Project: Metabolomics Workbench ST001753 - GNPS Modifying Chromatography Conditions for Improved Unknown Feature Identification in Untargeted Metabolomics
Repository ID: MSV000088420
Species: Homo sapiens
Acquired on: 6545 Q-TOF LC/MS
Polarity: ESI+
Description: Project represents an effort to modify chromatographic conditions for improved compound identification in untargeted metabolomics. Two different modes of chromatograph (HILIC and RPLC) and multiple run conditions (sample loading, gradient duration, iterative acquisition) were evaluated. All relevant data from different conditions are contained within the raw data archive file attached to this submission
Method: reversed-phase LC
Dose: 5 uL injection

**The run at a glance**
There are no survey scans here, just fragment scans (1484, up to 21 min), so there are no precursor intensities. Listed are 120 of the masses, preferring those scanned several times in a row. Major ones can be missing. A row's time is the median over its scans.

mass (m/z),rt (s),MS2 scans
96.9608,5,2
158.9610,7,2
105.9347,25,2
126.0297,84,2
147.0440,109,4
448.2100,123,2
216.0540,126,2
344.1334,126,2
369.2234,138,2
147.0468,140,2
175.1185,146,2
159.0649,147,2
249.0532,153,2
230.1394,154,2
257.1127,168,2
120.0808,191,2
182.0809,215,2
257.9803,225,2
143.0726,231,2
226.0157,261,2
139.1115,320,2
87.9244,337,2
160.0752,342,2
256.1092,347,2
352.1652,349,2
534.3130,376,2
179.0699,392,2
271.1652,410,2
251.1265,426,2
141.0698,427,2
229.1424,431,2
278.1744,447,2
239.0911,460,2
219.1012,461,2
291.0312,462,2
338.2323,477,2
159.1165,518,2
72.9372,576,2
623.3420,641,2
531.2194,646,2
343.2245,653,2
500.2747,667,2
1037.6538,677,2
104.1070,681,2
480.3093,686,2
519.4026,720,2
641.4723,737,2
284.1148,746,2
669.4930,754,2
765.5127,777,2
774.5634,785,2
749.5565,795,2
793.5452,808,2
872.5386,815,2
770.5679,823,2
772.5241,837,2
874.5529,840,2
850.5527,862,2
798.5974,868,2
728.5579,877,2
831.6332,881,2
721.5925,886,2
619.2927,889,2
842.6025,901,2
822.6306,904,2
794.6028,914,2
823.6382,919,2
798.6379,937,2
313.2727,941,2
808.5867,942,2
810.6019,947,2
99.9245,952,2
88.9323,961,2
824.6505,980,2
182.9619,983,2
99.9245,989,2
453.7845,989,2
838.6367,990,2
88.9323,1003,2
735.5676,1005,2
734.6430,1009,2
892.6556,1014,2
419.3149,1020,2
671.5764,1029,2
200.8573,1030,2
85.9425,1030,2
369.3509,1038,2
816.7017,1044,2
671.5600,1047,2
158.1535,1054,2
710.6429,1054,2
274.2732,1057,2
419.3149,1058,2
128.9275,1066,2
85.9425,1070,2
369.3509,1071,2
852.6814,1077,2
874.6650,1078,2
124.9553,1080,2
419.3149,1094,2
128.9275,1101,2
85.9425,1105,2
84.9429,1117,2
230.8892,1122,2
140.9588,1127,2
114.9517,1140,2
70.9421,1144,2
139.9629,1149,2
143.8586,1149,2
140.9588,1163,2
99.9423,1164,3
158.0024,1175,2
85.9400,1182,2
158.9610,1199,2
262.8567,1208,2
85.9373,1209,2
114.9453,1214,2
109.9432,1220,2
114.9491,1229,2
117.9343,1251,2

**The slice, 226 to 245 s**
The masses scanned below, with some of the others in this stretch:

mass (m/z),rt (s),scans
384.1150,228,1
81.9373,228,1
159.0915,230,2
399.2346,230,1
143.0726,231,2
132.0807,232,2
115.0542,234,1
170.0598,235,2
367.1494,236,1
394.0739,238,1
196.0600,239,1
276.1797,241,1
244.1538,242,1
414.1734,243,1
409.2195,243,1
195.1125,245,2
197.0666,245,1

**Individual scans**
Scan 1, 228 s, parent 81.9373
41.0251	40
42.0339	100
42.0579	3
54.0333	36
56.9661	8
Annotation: No annotation.

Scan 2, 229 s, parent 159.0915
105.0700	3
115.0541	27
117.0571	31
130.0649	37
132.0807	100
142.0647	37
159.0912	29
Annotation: Likely formula C10H10N2 ([M+H]+, ion C10H11N2+). Confidence 0.80.
Peak assignments:
- 115.0541 C9H7+ (loss of CH4N2)
- 117.0571 C8H7N+•
- 130.0649 C9H8N+ (loss of CH3N)
- 132.0807 C9H10N+ (loss of HCN)
- 142.0647 C10H8N+ (loss of NH3)
- 159.0912 C10H11N2+ precursor

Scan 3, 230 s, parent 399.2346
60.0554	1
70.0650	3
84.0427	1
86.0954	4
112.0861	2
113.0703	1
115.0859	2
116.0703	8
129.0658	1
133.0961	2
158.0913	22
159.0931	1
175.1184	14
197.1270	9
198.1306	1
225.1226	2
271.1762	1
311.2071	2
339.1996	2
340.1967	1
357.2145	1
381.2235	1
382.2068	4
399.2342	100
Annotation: Likely formula C17H30N6O5 ([M+H]+, ion C17H31N6O5+). Confidence 0.99. Class: Polypeptides.
Candidates for C17H30N6O5 [M+H]+, with the chance of each:
- CC(C)CC(NC(=O)C1CCC(=O)N1)C(=O)NC(CCCN=C(N)N)C(=O)O (0.45)
- Pyroglutamylisoleucylarginine, CCC(C)C(NC(=O)C1CCC(=O)N1)C(=O)NC(CCCN=C(N)N)C(=O)O (0.12)
- none of these (0.43)
Peak assignments:
- 70.0650 C4H8N+
- 86.0954 C5H12N+
- 112.0861 C5H10N3+
- 115.0859 C5H11N2O+
- 116.0703 C5H10NO2+
- 129.0658 C5H9N2O2+
- 133.0961 C5H13N2O2+
- 158.0913 C6H12N3O2+
- 175.1184 C6H15N4O2+
- 225.1226 C11H17N2O3+
- 271.1762 C12H23N4O3+
- 311.2071 C15H27N4O3+ (loss of C2H4N2O2)
- 381.2235 C17H29N6O4+ (loss of H2O)
- 382.2068 C17H28N5O5+ (loss of NH3)
- 399.2342 C17H31N6O5+ precursor

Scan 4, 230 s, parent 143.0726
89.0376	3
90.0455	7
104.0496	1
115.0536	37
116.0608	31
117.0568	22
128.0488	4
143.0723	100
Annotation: Losses from the precursor: HCN to 116.0608. Low-mass fragments fit 128.0488 C9H6N+, 115.0536 C9H7+, 89.0376 C7H5+.

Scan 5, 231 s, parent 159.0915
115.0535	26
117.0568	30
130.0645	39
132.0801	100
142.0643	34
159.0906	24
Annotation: Likely formula C10H10N2 ([M+H]+, ion C10H11N2+). Confidence 0.81.
Peak assignments:
- 115.0535 C9H7+ (loss of CH4N2)
- 117.0568 C8H7N+•
- 130.0645 C9H8N+ (loss of CH3N)
- 132.0801 C9H10N+ (loss of HCN)
- 142.0643 C10H8N+ (loss of NH3)
- 159.0906 C10H11N2+ precursor

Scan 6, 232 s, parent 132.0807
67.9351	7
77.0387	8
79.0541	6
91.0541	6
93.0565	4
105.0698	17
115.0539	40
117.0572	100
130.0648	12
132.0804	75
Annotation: Ion formula C9H10N+; adduct and structure open. Confidence 1.00.
Peak assignments:
- 77.0387 C6H5+ (loss of C3H5N)
- 79.0541 C6H7+ (loss of C3H3N)
- 91.0541 C7H7+ (loss of C2H3N)
- 105.0698 C8H9+ (loss of HCN)
- 115.0539 C9H7+ (loss of NH3)
- 117.0572 C8H7N+•
- 132.0804 C9H10N+ precursor

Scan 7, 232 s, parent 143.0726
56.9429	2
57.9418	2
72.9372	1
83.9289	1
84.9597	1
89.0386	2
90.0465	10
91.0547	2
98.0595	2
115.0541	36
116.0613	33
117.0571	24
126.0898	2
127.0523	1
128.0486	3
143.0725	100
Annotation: Losses from the precursor: HCN to 116.0613. Low-mass fragments fit 128.0486 C9H6N+, 115.0541 C9H7+, 91.0547 C7H7+, 89.0386 C7H5+.

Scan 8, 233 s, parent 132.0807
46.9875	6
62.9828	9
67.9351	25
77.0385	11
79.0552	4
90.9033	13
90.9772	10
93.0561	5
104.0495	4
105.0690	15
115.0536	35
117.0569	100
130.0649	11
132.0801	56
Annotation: Ion formula C9H10N+; adduct and structure open. Confidence 1.00.
Peak assignments:
- 77.0385 C6H5+ (loss of C3H5N)
- 104.0495 C7H6N+ (loss of C2H4)
- 105.0690 C8H9+ (loss of HCN)
- 115.0536 C9H7+ (loss of NH3)
- 117.0569 C8H7N+•
- 132.0801 C9H10N+ precursor

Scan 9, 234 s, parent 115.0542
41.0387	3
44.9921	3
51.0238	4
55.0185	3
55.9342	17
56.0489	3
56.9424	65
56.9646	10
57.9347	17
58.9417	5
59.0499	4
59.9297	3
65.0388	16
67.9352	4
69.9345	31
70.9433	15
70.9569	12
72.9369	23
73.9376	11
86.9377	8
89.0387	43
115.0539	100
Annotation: Ion formula C9H7+; adduct and structure open. Possibly formed in the source. Some main peaks are unassigned, so the spectrum may be mixed.

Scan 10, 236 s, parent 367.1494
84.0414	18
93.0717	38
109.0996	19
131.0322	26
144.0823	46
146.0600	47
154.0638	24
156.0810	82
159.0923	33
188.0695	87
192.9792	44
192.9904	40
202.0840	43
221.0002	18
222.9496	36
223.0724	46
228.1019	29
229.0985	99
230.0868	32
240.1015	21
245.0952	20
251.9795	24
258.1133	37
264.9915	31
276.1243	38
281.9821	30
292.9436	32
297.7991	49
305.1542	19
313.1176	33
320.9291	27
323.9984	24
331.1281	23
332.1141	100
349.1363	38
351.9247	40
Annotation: Best ion formula, uncertain: C17H23N2O7+. This spectrum alone may not be enough to confirm it.

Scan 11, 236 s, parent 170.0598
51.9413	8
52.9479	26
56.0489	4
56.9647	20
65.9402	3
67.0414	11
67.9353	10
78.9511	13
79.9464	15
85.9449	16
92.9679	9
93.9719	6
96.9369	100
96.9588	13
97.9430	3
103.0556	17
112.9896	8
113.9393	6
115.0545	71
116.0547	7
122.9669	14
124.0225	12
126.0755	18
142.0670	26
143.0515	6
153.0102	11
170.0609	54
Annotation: Best ion formula, uncertain: C11H8NO+. Some main peaks are unassigned, so the spectrum may be mixed.

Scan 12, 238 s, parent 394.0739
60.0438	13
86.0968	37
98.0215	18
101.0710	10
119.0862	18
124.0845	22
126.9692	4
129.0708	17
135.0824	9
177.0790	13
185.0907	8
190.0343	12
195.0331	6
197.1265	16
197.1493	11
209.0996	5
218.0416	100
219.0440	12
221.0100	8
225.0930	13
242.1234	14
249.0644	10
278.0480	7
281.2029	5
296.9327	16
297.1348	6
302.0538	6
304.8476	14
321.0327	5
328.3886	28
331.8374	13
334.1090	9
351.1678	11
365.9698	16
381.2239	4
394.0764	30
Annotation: Losses from the precursor: C6H8O6 to 218.0416. Low-mass fragments fit 101.0710 C4H9N2O+, 86.0968 C5H12N+, 60.0438 C2H6NO+.

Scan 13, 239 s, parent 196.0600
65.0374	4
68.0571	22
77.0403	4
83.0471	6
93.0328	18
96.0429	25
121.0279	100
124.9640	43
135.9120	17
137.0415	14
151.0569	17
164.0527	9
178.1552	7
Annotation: Ion formula C9H10NO4+; adduct and structure open.

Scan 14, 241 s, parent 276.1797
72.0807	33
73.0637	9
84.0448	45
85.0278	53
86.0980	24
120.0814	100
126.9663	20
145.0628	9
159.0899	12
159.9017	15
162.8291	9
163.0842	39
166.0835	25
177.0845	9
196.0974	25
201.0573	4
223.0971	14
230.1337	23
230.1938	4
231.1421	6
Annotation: Low-mass fragments fit 85.0278 C4H5O2+, 84.0448 C4H6NO+, 72.0807 C4H10N+.

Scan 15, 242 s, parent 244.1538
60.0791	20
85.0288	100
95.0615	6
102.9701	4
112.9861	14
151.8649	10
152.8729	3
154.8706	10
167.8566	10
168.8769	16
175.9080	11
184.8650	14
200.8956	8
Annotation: Best ion formula, uncertain: C12H22NO4+. Confidence 0.87.
Peak assignments:
- 85.0288 C4H5O2+
- 112.9861 C4HO4+

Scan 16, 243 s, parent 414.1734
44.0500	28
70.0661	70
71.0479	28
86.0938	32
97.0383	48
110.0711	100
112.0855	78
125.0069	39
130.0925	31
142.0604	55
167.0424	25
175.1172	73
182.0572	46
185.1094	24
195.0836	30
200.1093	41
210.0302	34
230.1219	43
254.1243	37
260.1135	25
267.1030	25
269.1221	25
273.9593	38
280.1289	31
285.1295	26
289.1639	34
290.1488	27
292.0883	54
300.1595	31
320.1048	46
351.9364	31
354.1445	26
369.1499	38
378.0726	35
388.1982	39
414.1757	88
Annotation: Losses from the precursor: C5H7NO3 to 285.1295. Low-mass fragments fit 142.0604 C5H8N3O2+, 44.0500 C2H6N+.

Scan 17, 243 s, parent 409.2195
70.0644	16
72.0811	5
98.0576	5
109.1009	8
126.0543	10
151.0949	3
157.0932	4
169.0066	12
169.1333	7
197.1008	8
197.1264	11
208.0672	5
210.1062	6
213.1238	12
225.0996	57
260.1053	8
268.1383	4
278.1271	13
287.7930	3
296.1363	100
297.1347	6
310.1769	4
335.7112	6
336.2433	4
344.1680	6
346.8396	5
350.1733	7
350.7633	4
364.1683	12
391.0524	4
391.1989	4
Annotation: Low-mass fragments fit 169.1333 C9H17N2O+, 109.1009 C8H13+, 72.0811 C4H10N+, 70.0644 C4H8N+.

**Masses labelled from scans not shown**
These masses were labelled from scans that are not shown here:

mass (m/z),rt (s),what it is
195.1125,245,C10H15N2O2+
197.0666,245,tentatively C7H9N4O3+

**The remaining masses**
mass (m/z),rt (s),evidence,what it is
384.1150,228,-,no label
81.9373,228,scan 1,no label
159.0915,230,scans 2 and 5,probably C10H10N2 [M+H]+
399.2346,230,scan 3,probably C17H30N6O5 [M+H]+
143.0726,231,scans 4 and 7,no label
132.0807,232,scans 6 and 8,C9H10N+
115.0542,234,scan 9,probably C9H7+ (the spectrum may be mixed)
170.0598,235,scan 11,tentatively C11H8NO+ (the spectrum may be mixed)
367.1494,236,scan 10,tentatively C17H23N2O7+
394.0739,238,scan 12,no label
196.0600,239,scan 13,probably C9H10NO4+
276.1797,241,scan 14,no label
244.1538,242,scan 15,tentatively C12H22NO4+
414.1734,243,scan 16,no label
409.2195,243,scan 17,no label